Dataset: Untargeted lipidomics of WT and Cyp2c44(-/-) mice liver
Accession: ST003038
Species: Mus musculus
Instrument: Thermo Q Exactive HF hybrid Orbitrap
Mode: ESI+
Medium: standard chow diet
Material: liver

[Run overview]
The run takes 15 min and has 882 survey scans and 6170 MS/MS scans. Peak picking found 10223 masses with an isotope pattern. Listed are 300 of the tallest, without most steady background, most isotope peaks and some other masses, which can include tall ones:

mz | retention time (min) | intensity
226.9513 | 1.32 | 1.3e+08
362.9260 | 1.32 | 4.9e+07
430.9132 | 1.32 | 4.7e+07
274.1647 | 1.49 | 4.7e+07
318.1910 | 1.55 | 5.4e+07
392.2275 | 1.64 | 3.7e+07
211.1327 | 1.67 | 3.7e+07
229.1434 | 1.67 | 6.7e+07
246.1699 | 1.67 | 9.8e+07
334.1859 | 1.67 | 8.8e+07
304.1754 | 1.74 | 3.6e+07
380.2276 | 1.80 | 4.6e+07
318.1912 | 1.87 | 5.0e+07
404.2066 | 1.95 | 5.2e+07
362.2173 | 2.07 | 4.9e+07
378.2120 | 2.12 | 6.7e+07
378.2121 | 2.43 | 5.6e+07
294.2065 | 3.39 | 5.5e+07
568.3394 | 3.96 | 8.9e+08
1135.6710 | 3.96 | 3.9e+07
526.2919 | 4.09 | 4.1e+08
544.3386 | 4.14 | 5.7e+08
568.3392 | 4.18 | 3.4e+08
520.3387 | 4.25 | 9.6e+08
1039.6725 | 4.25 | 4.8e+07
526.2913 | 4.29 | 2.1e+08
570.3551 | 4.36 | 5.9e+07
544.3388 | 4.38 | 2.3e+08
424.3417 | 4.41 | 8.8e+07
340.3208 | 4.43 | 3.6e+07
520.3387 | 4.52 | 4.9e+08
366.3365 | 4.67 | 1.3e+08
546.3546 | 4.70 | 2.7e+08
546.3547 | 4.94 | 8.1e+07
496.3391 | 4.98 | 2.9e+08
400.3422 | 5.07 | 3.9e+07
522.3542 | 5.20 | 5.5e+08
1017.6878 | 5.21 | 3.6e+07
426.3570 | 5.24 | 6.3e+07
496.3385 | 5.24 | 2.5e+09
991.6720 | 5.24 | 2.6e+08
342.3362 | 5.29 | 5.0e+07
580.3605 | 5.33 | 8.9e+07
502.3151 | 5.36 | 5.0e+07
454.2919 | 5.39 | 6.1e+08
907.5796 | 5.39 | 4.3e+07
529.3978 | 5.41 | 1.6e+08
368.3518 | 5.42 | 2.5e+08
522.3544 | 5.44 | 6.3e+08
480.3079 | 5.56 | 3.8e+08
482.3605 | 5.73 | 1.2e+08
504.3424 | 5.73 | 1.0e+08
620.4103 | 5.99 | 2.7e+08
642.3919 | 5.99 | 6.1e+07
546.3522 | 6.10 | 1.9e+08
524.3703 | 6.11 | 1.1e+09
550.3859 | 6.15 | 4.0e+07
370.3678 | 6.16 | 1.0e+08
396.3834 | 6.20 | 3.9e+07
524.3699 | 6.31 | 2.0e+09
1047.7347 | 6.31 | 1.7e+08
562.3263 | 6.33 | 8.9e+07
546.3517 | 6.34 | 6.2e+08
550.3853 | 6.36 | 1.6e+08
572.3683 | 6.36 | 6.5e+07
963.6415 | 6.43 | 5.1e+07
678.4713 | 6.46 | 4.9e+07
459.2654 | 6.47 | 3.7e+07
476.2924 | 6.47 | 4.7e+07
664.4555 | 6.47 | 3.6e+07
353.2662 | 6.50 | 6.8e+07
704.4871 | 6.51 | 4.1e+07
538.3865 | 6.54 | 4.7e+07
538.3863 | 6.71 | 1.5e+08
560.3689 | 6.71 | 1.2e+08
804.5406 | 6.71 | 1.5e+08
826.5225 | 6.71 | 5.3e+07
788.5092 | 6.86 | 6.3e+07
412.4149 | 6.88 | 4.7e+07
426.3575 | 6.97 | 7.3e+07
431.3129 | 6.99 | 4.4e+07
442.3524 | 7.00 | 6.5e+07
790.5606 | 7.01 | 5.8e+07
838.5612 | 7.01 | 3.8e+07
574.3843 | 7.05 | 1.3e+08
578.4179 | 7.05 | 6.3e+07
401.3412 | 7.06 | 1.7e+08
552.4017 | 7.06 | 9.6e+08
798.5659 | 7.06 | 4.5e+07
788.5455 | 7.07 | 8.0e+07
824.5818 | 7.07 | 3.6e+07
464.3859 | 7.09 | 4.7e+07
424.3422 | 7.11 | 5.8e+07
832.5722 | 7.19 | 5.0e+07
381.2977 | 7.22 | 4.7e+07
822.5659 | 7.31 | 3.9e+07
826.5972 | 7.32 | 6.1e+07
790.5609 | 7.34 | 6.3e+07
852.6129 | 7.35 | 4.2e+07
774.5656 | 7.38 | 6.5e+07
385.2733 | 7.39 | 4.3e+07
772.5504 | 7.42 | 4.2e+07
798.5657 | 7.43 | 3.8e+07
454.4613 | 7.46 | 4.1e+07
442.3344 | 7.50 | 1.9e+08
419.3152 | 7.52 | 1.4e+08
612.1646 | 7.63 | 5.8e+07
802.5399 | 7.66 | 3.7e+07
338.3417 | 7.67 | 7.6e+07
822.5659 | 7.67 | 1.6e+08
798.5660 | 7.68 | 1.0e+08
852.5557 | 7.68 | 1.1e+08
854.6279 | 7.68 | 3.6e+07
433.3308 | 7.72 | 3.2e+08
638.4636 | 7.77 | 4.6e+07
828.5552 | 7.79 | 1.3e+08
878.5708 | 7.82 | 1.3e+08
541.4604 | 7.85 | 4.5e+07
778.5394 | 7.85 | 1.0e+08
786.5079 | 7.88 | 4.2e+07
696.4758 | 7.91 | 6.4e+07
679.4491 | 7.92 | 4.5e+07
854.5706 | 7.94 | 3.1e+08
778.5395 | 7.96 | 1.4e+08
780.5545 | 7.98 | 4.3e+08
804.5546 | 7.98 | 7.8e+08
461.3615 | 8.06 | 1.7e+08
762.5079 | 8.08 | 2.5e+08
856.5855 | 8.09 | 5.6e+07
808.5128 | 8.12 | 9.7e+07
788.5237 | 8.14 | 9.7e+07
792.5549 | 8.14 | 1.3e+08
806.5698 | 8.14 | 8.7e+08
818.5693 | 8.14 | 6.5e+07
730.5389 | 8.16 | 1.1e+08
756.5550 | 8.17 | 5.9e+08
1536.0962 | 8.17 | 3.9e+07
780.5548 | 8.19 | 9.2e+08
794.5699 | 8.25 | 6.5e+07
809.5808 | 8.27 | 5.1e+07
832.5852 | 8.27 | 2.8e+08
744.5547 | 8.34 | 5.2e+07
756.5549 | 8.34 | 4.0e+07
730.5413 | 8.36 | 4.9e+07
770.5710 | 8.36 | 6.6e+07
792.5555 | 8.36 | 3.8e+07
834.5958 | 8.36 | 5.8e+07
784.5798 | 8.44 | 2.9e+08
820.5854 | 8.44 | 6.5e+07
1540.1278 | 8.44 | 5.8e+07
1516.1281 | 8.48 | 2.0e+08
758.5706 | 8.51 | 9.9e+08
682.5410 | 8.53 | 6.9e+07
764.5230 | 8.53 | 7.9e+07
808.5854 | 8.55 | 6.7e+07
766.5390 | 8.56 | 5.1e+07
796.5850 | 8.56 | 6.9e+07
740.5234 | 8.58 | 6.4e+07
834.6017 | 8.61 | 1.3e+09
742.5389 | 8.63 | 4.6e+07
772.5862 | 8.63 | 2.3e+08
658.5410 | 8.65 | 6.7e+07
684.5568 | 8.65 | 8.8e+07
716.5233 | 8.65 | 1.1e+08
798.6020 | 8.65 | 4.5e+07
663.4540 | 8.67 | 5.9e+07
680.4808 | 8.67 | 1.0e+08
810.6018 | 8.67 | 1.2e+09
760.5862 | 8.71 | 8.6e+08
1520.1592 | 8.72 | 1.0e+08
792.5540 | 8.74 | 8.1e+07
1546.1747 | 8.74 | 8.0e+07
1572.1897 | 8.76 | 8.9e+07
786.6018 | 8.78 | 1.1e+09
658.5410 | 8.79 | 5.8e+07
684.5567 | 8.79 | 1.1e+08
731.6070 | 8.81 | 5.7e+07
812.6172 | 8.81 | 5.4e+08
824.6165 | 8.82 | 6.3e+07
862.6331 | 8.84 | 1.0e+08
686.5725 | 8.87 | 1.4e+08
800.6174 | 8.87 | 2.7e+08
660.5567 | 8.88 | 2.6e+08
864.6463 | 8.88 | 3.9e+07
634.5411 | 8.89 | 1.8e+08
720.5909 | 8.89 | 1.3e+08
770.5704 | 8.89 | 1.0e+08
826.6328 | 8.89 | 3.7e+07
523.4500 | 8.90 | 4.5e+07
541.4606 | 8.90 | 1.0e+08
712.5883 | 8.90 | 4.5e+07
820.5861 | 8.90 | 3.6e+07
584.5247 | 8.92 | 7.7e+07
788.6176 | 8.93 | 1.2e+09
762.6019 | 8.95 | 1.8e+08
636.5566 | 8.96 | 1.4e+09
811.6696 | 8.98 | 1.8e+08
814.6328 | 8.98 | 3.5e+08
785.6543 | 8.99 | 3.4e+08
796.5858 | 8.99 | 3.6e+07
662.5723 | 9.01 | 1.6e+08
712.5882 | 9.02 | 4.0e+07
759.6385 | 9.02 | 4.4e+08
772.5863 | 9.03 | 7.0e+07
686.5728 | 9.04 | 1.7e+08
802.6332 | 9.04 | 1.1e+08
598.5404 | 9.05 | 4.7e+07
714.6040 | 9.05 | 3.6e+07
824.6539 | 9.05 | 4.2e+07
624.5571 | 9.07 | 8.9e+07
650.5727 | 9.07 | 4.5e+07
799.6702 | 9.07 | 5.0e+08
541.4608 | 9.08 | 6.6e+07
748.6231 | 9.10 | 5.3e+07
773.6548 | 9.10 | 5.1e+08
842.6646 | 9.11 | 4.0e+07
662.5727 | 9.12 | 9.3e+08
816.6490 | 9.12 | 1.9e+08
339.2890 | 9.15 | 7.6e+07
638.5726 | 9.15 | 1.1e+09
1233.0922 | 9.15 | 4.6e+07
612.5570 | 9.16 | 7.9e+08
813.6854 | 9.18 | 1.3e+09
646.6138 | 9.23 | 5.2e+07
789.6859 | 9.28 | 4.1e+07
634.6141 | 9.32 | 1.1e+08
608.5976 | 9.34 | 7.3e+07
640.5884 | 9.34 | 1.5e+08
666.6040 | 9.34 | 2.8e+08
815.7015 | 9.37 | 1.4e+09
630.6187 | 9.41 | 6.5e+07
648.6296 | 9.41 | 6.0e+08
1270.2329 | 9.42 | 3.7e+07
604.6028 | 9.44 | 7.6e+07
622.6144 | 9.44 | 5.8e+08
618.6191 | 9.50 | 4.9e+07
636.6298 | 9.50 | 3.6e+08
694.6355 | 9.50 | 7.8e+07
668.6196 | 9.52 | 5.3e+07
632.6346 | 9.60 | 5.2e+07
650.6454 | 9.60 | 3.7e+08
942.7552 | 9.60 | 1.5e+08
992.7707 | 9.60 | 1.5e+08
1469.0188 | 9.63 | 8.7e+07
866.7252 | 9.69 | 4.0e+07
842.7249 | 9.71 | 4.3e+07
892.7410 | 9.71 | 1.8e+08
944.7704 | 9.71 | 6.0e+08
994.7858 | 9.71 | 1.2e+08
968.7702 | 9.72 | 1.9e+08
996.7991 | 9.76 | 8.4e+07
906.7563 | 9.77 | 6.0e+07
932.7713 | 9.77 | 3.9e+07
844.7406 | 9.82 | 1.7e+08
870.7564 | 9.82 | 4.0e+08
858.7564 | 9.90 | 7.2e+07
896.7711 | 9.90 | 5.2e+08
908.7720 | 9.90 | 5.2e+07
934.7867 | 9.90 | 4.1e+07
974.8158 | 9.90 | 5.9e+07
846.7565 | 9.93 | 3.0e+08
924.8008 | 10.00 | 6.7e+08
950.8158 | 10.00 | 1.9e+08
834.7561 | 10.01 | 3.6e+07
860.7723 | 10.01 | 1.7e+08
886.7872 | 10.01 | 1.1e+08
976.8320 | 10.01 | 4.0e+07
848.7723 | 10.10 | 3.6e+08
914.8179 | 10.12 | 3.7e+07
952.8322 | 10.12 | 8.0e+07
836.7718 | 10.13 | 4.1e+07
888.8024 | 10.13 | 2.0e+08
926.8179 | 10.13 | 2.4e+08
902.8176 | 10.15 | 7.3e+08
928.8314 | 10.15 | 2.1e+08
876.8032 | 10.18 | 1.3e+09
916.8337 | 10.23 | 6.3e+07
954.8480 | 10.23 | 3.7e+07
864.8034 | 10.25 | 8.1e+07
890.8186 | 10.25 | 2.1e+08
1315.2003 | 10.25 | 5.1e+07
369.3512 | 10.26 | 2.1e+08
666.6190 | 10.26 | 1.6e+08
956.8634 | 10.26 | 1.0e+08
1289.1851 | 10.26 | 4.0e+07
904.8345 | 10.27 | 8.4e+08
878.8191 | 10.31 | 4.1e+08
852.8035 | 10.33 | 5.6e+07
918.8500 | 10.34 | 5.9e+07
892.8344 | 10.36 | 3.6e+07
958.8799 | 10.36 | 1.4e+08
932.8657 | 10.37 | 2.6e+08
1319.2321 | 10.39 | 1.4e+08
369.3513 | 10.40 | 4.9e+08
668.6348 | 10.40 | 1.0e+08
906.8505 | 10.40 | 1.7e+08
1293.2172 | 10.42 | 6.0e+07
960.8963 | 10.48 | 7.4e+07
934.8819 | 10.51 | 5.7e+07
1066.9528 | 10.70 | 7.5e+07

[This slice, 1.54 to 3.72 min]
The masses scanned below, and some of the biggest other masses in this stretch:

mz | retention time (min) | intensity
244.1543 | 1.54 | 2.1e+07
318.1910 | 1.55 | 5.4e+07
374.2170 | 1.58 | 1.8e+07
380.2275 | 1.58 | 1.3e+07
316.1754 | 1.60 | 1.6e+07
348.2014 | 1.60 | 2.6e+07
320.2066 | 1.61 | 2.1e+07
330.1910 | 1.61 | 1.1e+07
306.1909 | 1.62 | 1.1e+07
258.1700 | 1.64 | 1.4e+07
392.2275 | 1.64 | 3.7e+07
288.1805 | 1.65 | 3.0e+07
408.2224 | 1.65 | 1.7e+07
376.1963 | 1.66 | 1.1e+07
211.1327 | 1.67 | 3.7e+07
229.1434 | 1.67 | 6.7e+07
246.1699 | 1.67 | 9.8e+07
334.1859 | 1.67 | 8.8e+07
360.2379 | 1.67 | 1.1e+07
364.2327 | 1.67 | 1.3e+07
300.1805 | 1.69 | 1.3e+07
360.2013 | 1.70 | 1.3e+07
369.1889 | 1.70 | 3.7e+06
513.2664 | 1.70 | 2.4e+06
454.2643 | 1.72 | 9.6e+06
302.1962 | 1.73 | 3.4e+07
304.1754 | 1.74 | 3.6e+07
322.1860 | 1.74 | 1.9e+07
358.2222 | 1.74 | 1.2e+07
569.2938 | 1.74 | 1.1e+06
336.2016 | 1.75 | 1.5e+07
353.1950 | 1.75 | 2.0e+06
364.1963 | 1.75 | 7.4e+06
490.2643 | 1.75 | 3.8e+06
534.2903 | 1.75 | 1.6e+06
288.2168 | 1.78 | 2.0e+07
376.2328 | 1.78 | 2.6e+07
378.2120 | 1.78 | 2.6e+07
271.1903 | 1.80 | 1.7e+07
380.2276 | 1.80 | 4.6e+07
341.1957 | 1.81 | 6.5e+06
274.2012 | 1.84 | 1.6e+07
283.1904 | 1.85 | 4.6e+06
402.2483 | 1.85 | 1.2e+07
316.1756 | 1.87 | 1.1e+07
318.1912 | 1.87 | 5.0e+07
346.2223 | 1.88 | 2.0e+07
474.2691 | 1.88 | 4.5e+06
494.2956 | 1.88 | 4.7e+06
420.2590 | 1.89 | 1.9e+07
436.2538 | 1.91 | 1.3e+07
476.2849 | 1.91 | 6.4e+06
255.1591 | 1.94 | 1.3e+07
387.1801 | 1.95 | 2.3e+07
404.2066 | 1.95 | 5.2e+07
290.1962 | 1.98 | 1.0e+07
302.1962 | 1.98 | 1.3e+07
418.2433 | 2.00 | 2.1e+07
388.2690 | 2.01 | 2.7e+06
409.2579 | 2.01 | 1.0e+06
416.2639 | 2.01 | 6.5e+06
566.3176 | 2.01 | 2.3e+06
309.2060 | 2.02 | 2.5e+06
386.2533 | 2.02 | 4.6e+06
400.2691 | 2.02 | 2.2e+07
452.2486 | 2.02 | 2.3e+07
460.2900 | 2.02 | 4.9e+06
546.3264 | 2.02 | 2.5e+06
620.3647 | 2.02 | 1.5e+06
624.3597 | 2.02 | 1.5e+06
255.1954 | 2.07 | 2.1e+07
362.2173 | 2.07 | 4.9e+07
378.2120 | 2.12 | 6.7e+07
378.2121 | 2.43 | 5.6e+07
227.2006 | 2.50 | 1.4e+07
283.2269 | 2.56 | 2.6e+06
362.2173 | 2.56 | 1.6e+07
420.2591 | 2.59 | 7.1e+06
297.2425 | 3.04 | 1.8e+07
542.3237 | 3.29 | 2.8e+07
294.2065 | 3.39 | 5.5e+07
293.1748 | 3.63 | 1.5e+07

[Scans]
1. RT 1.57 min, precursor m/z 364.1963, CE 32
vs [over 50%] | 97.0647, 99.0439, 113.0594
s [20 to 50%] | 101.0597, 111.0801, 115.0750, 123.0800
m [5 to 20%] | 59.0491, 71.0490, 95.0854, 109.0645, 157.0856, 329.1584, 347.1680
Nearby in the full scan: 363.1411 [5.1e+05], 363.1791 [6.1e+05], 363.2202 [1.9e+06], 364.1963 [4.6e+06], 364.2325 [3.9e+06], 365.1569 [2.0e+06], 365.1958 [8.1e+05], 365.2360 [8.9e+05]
C16H30NO8+; most likely C16H26O8 as [M+NH4]+. No structure assigned.
Fragment ions:
347.1680 = C16H27O8+ (loss of NH3)
329.1584 = C16H25O7+ (loss of H2O + NH3)
157.0856 = C8H13O3+
115.0750 = C6H11O2+
113.0594 = C6H9O2+
111.0801 = C7H11O+
109.0645 = C7H9O+
101.0597 = C5H9O2+
99.0439 = C5H7O2+
97.0647 = C6H9O+
95.0854 = C7H11+
71.0490 = C4H7O+
59.0491 = C3H7O+

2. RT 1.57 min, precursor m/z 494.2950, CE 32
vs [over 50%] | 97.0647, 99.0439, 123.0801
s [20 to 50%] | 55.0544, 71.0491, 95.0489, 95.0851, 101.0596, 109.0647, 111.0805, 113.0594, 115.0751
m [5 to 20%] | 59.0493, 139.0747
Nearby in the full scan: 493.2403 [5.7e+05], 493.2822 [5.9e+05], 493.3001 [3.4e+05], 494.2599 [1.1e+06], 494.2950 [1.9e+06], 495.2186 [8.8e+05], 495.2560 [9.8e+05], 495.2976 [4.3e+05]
C23H44NO10+; most likely C23H40O10 as [M+NH4]+. No structure assigned.
Fragment ions:
139.0747 = C8H11O2+
115.0751 = C6H11O2+
113.0594 = C6H9O2+
111.0805 = C7H11O+
109.0647 = C7H9O+
101.0596 = C5H9O2+
99.0439 = C5H7O2+
97.0647 = C6H9O+
95.0851 = C7H11+
95.0489 = C6H7O+
71.0491 = C4H7O+
59.0493 = C3H7O+
55.0544 = C4H7+

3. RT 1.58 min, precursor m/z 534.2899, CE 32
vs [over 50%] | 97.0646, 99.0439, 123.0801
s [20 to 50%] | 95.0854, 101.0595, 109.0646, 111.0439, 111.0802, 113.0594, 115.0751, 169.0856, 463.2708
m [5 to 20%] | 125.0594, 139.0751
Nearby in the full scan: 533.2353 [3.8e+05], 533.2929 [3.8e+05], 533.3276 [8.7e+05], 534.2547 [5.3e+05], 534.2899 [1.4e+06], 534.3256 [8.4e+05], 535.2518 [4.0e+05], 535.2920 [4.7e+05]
Low-mass fragments fit 95.0854 C7H11+.

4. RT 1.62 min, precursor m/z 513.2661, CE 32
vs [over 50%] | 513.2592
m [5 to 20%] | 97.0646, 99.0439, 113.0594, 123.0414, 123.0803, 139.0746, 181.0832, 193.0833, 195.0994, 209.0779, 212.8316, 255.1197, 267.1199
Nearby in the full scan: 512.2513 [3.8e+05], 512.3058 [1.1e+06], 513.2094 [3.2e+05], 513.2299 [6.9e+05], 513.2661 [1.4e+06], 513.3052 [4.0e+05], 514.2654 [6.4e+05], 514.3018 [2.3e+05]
No annotation. The spectrum may be mixed.

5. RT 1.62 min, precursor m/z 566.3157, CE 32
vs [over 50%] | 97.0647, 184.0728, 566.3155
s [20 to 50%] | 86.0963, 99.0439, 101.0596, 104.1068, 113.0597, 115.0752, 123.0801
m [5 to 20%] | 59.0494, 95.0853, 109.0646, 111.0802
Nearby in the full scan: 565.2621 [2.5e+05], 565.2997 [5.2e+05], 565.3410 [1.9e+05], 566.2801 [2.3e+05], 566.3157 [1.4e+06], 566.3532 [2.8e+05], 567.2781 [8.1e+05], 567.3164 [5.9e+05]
Low-mass fragments fit 104.1068 C5H14NO+, 95.0853 C7H11+, 86.0963 C5H12N+, 59.0494 C3H7O+.

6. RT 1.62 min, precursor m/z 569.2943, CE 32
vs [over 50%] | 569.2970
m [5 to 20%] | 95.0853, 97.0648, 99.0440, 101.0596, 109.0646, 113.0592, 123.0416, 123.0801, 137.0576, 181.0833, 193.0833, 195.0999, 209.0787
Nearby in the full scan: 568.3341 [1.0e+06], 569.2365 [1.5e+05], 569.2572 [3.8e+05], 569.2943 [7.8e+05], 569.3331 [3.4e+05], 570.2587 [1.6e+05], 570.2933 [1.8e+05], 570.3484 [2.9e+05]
Low-mass fragments fit 95.0853 C7H11+. The spectrum may be mixed.

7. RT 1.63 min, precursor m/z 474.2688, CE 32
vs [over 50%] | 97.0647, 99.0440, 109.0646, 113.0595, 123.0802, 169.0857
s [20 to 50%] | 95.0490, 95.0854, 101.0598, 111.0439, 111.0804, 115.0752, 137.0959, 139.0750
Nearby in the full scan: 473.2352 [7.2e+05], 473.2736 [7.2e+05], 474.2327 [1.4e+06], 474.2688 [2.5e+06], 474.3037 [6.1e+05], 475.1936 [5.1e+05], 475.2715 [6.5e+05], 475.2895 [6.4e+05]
Ion formula probably C21H41NNaO9+. This ion alone may not settle the call.
Fragment ions:
169.0857 = C9H13O3+
139.0750 = C8H11O2+
137.0959 = C9H13O+
115.0752 = C6H11O2+
113.0595 = C6H9O2+
111.0804 = C7H11O+
111.0439 = C6H7O2+
109.0646 = C7H9O+
101.0598 = C5H9O2+
99.0440 = C5H7O2+
97.0647 = C6H9O+
95.0854 = C7H11+
95.0490 = C6H7O+

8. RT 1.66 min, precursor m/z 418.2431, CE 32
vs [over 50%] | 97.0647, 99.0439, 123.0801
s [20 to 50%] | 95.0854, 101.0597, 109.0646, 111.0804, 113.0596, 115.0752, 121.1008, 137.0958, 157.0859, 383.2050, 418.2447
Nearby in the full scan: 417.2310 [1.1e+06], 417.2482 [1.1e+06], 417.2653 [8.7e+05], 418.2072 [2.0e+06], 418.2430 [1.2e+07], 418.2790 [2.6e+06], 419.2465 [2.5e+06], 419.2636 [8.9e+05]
Ion formula probably C20H36NO8+.
Fragment ions:
418.2447 = C20H36NO8+ (precursor)
383.2050 = C20H31O7+ (loss of H2O + NH3)
157.0859 = C8H13O3+
137.0958 = C9H13O+
115.0752 = C6H11O2+
113.0596 = C6H9O2+
111.0804 = C7H11O+
109.0646 = C7H9O+
101.0597 = C5H9O2+
99.0439 = C5H7O2+
97.0647 = C6H9O+
95.0854 = C7H11+

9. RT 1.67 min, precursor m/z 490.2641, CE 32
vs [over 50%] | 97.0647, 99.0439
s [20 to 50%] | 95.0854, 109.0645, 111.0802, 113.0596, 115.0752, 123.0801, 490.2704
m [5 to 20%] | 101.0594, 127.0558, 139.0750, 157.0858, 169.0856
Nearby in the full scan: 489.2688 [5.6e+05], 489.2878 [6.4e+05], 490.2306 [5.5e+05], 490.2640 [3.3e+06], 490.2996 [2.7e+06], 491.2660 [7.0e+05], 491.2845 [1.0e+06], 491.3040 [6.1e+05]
Ion formula probably C23H40NO10+. The spectrum may be mixed.
Fragment ions:
169.0856 = C9H13O3+
157.0858 = C8H13O3+
139.0750 = C8H11O2+
115.0752 = C6H11O2+
113.0596 = C6H9O2+
111.0802 = C7H11O+
109.0645 = C7H9O+
101.0594 = C5H9O2+
99.0439 = C5H7O2+
97.0647 = C6H9O+
95.0854 = C7H11+

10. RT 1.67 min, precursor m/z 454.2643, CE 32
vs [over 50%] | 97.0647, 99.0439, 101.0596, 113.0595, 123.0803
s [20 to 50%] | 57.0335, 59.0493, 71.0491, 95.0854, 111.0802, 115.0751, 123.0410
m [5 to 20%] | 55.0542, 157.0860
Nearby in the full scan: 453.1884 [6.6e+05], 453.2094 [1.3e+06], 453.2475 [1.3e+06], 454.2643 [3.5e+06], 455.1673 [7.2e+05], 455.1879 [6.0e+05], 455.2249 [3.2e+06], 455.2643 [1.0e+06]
C20H40NO10+; most likely C20H36O10 as [M+NH4]+. No structure assigned.
Fragment ions:
157.0860 = C8H13O3+
115.0751 = C6H11O2+
113.0595 = C6H9O2+
111.0802 = C7H11O+
101.0596 = C5H9O2+
99.0439 = C5H7O2+
97.0647 = C6H9O+
95.0854 = C7H11+
71.0491 = C4H7O+
59.0493 = C3H7O+
57.0335 = C3H5O+
55.0542 = C4H7+

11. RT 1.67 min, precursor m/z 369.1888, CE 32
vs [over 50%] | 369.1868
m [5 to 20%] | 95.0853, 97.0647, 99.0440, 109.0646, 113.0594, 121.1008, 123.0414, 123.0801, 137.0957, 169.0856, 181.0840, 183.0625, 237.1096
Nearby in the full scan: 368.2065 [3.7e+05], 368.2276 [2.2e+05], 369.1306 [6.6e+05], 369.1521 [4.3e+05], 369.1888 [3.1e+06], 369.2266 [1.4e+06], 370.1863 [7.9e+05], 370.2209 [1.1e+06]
Low-mass fragments fit 95.0853 C7H11+.

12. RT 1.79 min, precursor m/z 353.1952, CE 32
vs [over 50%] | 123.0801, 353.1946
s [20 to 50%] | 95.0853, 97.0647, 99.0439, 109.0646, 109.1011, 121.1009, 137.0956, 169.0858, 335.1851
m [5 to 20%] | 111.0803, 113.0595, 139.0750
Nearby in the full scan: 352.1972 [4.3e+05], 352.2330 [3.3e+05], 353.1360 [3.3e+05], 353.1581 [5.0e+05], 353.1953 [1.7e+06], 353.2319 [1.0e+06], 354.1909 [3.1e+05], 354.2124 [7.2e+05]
Precursor loses H2O to 335.1851. Tentative formulas, best first: C19H29O6+, score 0.90. Under C19H29O6+: peaks explained: 335.1851 C19H27O5+, 169.0858 C9H13O3+, 139.0750 C8H11O2+, 137.0956 C9H13O+, 113.0595 C6H9O2+, 111.0803 C7H11O+, 109.1011 C8H13+, 109.0646 C7H9O+, 99.0439 C5H7O2+, 97.0647 C6H9O+, 95.0853 C7H11+. The spectrum may be mixed.

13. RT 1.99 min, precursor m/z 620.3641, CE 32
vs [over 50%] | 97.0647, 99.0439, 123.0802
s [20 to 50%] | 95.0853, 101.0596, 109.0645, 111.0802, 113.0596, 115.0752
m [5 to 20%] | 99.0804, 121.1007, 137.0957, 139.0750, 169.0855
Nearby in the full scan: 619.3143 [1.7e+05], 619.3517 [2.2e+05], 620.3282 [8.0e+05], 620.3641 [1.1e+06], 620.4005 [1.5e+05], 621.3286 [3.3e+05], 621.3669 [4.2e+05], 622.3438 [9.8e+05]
Ion formula probably C30H54NO12+.
Fragment ions:
169.0855 = C9H13O3+
139.0750 = C8H11O2+
137.0957 = C9H13O+
115.0752 = C6H11O2+
113.0596 = C6H9O2+
111.0802 = C7H11O+
109.0645 = C7H9O+
101.0596 = C5H9O2+
99.0804 = C6H11O+
99.0439 = C5H7O2+
97.0647 = C6H9O+
95.0853 = C7H11+

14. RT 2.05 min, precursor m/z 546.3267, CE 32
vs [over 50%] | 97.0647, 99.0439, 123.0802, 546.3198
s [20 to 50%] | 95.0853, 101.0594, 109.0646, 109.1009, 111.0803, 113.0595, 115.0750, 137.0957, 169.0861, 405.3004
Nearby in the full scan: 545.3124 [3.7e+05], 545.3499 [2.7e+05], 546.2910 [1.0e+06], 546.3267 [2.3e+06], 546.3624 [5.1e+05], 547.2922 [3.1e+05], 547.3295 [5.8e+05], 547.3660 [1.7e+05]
Tentative formulas, best first: C27H48NO10+, score 0.57. Under C27H48NO10+: fragments: 405.3004 C25H41O4+, 169.0861 C9H13O3+, 137.0957 C9H13O+, 115.0750 C6H11O2+, 113.0595 C6H9O2+, 111.0803 C7H11O+, 109.1009 C8H13+, 109.0646 C7H9O+, 101.0594 C5H9O2+, 99.0439 C5H7O2+, 97.0647 C6H9O+, 95.0853 C7H11+.

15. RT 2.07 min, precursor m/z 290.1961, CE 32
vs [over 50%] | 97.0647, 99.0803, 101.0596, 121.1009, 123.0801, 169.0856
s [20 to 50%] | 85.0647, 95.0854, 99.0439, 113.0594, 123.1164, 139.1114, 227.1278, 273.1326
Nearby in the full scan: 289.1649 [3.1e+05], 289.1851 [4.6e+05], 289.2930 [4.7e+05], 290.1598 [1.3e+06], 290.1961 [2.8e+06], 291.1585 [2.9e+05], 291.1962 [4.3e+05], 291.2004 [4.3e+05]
C14H28NO5+; most likely C14H24O5 as [M+NH4]+. No structure assigned.
Fragment ions:
227.1278 = C12H19O4+
139.1114 = C9H15O+
113.0594 = C6H9O2+
101.0596 = C5H9O2+
99.0803 = C6H11O+
99.0439 = C5H7O2+
97.0647 = C6H9O+
95.0854 = C7H11+
85.0647 = C5H9O+

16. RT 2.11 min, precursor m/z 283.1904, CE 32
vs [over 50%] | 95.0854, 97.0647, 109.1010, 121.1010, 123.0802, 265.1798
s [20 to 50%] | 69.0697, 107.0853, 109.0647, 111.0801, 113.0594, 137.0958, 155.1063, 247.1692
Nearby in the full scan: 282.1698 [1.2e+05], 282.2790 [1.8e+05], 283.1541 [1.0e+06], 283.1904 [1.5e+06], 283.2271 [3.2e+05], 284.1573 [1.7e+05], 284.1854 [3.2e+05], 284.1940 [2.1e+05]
C16H27O4+; most likely C16H26O4 as [M+H]+. No structure assigned. The spectrum may be mixed.
Fragment ions:
265.1798 = C16H25O3+ (loss of H2O)
247.1692 = C16H23O2+ (loss of 2 H2O)
155.1063 = C9H15O2+
137.0958 = C9H13O+
113.0594 = C6H9O2+
111.0801 = C7H11O+
109.1010 = C8H13+
109.0647 = C7H9O+
107.0853 = C8H11+
97.0647 = C6H9O+
95.0854 = C7H11+
69.0697 = C5H9+

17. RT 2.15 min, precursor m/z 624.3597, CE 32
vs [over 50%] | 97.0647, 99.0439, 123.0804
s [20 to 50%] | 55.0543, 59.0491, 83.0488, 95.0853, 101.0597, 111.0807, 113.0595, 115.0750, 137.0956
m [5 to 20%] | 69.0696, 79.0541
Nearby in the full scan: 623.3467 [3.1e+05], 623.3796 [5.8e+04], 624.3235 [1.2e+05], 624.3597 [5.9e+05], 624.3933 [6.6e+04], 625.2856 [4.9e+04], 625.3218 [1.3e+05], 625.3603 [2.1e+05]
Low-mass fragments fit 111.0807 C7H11O+, 95.0853 C7H11+, 79.0541 C6H7+, 69.0696 C5H9+, 59.0491 C3H7O+, 55.0543 C4H7+. Tentative formulas, best first: C29H54NO13+, score 0.36.

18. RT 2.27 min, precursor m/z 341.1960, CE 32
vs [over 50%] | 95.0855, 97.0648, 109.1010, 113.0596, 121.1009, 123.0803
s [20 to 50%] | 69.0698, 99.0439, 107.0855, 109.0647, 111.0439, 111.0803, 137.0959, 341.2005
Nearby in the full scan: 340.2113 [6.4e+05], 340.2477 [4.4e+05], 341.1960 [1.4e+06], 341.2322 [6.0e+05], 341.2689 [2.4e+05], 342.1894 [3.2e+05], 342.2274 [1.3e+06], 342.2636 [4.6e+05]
Ion formula probably C18H29O6+. The spectrum may be mixed.
Fragment ions:
137.0959 = C9H13O+
113.0596 = C6H9O2+
111.0803 = C7H11O+
111.0439 = C6H7O2+
109.1010 = C8H13+
109.0647 = C7H9O+
107.0855 = C8H11+
99.0439 = C5H7O2+
97.0648 = C6H9O+
95.0855 = C7H11+
69.0698 = C5H9+

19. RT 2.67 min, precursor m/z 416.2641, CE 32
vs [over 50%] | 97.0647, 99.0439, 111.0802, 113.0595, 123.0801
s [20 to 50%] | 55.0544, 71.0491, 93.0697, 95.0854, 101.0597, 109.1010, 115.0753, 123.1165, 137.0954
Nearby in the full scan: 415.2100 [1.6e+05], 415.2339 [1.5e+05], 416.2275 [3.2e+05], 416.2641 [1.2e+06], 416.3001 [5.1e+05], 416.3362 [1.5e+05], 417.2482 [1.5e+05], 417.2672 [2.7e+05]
C21H38NO7+; most likely C21H34O7 as [M+NH4]+. No structure assigned.
Fragment ions:
137.0954 = C9H13O+
115.0753 = C6H11O2+
113.0595 = C6H9O2+
111.0802 = C7H11O+
109.1010 = C8H13+
101.0597 = C5H9O2+
99.0439 = C5H7O2+
97.0647 = C6H9O+
95.0854 = C7H11+
93.0697 = C7H9+
71.0491 = C4H7O+
55.0544 = C4H7+

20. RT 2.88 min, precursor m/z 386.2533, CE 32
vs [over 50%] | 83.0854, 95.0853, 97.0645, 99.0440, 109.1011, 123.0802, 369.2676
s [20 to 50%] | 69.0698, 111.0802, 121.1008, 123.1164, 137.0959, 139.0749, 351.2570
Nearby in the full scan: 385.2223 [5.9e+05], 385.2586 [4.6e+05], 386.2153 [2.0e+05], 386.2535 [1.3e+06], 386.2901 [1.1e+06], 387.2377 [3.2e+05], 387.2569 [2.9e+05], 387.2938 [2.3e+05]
Ion formula C20H36NO6+; adduct and structure open. This ion alone may not settle the call.
Fragment ions:
139.0749 = C8H11O2+
137.0959 = C9H13O+
111.0802 = C7H11O+
109.1011 = C8H13+
99.0440 = C5H7O2+
97.0645 = C6H9O+
95.0853 = C7H11+
83.0854 = C6H11+
69.0698 = C5H9+

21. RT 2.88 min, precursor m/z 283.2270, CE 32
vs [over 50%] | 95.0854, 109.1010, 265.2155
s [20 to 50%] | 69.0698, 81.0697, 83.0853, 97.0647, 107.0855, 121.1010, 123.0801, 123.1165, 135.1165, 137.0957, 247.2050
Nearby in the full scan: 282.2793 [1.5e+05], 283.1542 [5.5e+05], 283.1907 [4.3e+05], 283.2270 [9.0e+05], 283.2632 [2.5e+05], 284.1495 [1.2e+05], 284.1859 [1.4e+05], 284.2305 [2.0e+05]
Ion formula C17H31O3+; adduct and structure open.
Fragment ions:
265.2155 = C17H29O2+ (loss of H2O)
247.2050 = C17H27O+ (loss of 2 H2O)
137.0957 = C9H13O+
135.1165 = C10H15+
109.1010 = C8H13+
107.0855 = C8H11+
97.0647 = C6H9O+
95.0854 = C7H11+
83.0853 = C6H11+
81.0697 = C6H9+
69.0698 = C5H9+

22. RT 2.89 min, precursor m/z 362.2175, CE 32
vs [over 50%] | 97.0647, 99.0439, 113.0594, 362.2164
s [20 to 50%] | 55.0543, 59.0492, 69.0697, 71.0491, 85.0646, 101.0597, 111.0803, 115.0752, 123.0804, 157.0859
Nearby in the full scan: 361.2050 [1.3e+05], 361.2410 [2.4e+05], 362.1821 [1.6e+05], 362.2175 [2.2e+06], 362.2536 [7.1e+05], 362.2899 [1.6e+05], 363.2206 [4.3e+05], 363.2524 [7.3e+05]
Ion formula probably C17H32NO7+.
Possible structures for C17H28O7 [M+NH4]+ (probability):
Monic acid A, CC(=CC(=O)O)CC1OCC(CC2OC2C(C)C(C)O)C(O)C1O (0.32)
CC(=CC(=O)O)C(O)C1OCC(CC=CC(C)C(C)O)C(O)C1O (0.05)
other (0.63)
Fragment ions:
362.2164 = C17H32NO7+ (precursor)
157.0859 = C8H13O3+
115.0752 = C6H11O2+
113.0594 = C6H9O2+
111.0803 = C7H11O+
101.0597 = C5H9O2+
99.0439 = C5H7O2+
97.0647 = C6H9O+
85.0646 = C5H9O+
71.0491 = C4H7O+
69.0697 = C5H9+
59.0492 = C3H7O+
55.0543 = C4H7+

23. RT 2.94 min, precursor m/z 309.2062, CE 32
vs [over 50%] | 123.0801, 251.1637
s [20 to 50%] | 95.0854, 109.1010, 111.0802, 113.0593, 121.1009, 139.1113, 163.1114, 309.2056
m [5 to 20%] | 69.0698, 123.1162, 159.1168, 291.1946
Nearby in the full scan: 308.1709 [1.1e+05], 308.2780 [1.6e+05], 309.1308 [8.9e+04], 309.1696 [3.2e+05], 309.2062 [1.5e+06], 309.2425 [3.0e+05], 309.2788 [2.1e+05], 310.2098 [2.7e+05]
Ion formula C18H29O4+; adduct and structure open.
Fragment ions:
309.2056 = C18H29O4+ (precursor)
291.1946 = C18H27O3+ (loss of H2O)
251.1637 = C15H23O3+ (loss of C3H6O)
163.1114 = C11H15O+
159.1168 = C12H15+
139.1113 = C9H15O+
113.0593 = C6H9O2+
111.0802 = C7H11O+
109.1010 = C8H13+
95.0854 = C7H11+
69.0698 = C5H9+

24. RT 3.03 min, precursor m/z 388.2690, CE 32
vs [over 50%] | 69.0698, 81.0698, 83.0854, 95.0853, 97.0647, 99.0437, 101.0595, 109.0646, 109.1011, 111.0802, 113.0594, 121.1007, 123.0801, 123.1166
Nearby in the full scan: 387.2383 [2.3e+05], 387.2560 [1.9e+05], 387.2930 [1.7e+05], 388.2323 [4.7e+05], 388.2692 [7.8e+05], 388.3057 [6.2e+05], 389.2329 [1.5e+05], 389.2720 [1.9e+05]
C20H38NO6+; most likely C20H34O6 as [M+NH4]+. No structure assigned. The spectrum may be mixed.
Fragment ions:
113.0594 = C6H9O2+
111.0802 = C7H11O+
109.1011 = C8H13+
109.0646 = C7H9O+
101.0595 = C5H9O2+
99.0437 = C5H7O2+
97.0647 = C6H9O+
95.0853 = C7H11+
83.0854 = C6H11+
81.0698 = C6H9+
69.0698 = C5H9+

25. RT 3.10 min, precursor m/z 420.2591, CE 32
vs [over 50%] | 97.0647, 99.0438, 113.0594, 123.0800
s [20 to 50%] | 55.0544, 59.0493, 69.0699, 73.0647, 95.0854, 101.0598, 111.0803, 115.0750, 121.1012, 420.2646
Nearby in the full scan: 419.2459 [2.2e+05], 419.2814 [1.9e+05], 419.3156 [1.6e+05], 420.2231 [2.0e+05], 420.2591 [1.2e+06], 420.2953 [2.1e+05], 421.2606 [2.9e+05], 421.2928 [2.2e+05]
C20H38NO8+; most likely C20H34O8 as [M+NH4]+. No structure assigned.
Fragment ions:
115.0750 = C6H11O2+
113.0594 = C6H9O2+
111.0803 = C7H11O+
101.0598 = C5H9O2+
99.0438 = C5H7O2+
97.0647 = C6H9O+
95.0854 = C7H11+
73.0647 = C4H9O+
69.0699 = C5H9+
59.0493 = C3H7O+
55.0544 = C4H7+

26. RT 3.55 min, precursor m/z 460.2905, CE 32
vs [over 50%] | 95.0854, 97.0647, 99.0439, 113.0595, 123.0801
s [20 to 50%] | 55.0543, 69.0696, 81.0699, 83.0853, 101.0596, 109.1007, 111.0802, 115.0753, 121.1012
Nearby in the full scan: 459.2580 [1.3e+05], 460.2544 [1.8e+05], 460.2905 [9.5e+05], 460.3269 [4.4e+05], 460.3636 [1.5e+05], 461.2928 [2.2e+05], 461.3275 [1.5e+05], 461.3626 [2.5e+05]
C23H42NO8+; most likely C23H38O8 as [M+NH4]+. No structure assigned.
Fragment ions:
115.0753 = C6H11O2+
113.0595 = C6H9O2+
111.0802 = C7H11O+
109.1007 = C8H13+
101.0596 = C5H9O2+
99.0439 = C5H7O2+
97.0647 = C6H9O+
95.0854 = C7H11+
83.0853 = C6H11+
81.0699 = C6H9+
69.0696 = C5H9+
55.0543 = C4H7+

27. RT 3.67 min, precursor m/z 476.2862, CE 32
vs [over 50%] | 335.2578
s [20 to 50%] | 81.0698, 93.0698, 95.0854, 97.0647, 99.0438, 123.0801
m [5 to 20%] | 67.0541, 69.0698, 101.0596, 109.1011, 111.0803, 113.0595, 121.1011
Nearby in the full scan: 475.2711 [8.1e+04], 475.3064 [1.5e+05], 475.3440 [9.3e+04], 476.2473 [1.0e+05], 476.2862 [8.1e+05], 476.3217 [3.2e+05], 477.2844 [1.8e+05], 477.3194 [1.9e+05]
Ion formula probably C23H42NO9+.
Fragment ions:
335.2578 = C21H35O3+
113.0595 = C6H9O2+
111.0803 = C7H11O+
109.1011 = C8H13+
101.0596 = C5H9O2+
99.0438 = C5H7O2+
97.0647 = C6H9O+
95.0854 = C7H11+
93.0698 = C7H9+
81.0698 = C6H9+
69.0698 = C5H9+
67.0541 = C5H7+

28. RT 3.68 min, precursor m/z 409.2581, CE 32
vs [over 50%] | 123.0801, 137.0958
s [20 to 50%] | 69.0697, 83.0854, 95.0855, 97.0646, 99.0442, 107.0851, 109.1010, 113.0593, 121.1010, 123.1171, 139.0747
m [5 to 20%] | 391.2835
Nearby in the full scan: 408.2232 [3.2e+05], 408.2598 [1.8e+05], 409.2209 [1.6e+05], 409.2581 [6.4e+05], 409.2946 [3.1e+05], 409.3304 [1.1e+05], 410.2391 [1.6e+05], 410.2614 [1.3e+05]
Ion formula probably C23H37O6+. This spectrum alone may not be enough to confirm it. The spectrum may be mixed.
Fragment ions:
139.0747 = C8H11O2+
137.0958 = C9H13O+
113.0593 = C6H9O2+
109.1010 = C8H13+
107.0851 = C8H11+
99.0442 = C5H7O2+
97.0646 = C6H9O+
95.0855 = C7H11+
83.0854 = C6H11+
69.0697 = C5H9+

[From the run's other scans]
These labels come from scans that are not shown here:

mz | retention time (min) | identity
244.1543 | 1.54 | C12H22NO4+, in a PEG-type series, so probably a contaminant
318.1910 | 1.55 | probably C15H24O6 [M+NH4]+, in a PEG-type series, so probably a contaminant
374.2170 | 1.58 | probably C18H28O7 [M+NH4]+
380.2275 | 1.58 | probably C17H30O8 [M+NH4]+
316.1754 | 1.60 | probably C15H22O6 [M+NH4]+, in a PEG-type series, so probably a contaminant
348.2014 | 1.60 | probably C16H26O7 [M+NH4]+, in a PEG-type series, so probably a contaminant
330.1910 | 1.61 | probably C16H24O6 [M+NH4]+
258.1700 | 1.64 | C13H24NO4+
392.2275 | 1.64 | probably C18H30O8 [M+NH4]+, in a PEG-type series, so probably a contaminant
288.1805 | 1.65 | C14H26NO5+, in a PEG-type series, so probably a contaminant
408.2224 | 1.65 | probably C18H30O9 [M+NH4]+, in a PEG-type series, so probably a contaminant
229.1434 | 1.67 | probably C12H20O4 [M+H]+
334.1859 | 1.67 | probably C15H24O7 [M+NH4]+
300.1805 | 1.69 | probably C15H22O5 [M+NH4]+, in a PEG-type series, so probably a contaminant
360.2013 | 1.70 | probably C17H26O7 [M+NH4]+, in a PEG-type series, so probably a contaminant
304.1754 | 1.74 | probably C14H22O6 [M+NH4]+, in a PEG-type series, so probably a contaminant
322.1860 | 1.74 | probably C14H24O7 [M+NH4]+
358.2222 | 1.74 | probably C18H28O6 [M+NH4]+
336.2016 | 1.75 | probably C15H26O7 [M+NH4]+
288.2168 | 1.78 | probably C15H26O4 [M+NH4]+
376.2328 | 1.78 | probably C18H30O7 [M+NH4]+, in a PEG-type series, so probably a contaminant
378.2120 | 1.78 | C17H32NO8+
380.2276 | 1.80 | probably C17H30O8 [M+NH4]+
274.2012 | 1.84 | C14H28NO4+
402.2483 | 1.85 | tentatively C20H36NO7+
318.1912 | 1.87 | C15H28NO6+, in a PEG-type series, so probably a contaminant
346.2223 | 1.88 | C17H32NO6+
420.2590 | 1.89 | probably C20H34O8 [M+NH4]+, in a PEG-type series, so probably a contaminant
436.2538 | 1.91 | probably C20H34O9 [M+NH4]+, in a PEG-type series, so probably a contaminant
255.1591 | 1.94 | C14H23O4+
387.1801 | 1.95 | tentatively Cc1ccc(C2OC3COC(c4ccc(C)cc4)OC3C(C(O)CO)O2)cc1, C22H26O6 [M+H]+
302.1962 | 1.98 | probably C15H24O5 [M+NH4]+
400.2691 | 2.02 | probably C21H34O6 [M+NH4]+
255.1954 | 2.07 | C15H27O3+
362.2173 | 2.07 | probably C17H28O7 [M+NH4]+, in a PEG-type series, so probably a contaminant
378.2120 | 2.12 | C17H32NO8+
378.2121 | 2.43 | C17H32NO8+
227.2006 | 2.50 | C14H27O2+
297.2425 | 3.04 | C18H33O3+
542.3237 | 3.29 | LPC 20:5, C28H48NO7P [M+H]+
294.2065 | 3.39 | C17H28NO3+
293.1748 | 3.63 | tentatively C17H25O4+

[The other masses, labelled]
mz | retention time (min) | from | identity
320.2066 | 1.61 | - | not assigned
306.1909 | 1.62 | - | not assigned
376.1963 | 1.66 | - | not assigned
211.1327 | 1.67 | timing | probably [M+H-H2O]+ of the molecule that gives 229.1434 (C12H20O4)
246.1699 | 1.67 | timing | probably [M+NH4]+ of the molecule that gives 229.1434 (C12H20O4)
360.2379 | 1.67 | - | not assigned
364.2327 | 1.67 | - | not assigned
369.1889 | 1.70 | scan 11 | not assigned
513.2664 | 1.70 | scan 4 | not assigned
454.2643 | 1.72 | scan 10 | probably C20H36O10 [M+NH4]+
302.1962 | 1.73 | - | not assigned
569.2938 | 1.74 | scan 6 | not assigned
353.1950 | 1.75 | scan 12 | not assigned
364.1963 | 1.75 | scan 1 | probably C16H26O8 [M+NH4]+, in a PEG-type series, so probably a contaminant
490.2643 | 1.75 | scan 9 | tentatively C23H40NO10+ (the spectrum may be mixed)
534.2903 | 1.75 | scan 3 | not assigned
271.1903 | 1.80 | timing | probably [M+H]+ of the molecule that gives 288.2168 (C15H26O4)
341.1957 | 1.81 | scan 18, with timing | probably [M+H-H2O]+ of the molecule that gives 376.2328 (C18H30O7), in a PEG-type series, so probably a contaminant
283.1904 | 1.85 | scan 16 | probably C16H26O4 [M+H]+ (the spectrum may be mixed)
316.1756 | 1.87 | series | likely an ethoxylated polymer, in a series with steps of C2H4O
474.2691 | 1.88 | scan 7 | tentatively C21H41NNaO9+
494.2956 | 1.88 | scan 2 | probably C23H40O10 [M+NH4]+
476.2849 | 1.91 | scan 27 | tentatively C23H42NO9+, in a PEG-type series, so probably a contaminant
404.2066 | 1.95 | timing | probably [M+NH4]+ of the molecule that gives 387.1801 (C22H26O6)
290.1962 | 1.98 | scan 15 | probably C14H24O5 [M+NH4]+
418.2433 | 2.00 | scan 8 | tentatively C20H36NO8+
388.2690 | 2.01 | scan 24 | probably C20H34O6 [M+NH4]+ (the spectrum may be mixed)
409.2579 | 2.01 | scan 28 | tentatively C23H37O6+ (the spectrum may be mixed)
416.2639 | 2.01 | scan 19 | probably C21H34O7 [M+NH4]+
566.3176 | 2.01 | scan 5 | not assigned
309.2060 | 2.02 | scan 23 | C18H29O4+
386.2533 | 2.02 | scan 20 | probably C20H36NO6+
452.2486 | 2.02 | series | likely an ethoxylated polymer, in a series with steps of C2H4O
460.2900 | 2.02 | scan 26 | probably C23H38O8 [M+NH4]+
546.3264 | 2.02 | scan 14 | not assigned
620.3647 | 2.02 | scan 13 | tentatively C30H54NO12+
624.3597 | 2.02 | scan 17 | not assigned
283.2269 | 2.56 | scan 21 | C17H31O3+
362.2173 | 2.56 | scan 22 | tentatively C17H32NO7+
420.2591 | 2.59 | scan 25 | probably C20H34O8 [M+NH4]+

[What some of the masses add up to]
- At 1.67 min, 3 masses probably come from one molecule, C12H20O4: 229.1434 [M+H]+, 246.1699 [M+NH4]+ and 211.1327 [M+H-H2O]+.
- At 1.78 min, 2 masses probably come from one molecule, C18H30O7, in a PEG-type series, so probably a contaminant: 376.2328 [M+NH4]+ and 341.1957 [M+H-H2O]+.
- At 1.78 min, 2 masses probably come from one molecule, C15H26O4: 288.2168 [M+NH4]+ and 271.1903 [M+H]+.
- At 1.95 min, 2 masses probably come from one molecule, tentatively Cc1ccc(C2OC3COC(c4ccc(C)cc4)OC3C(C(O)CO)O2)cc1 (C22H26O6): 387.1801 [M+H]+ and 404.2066 [M+NH4]+.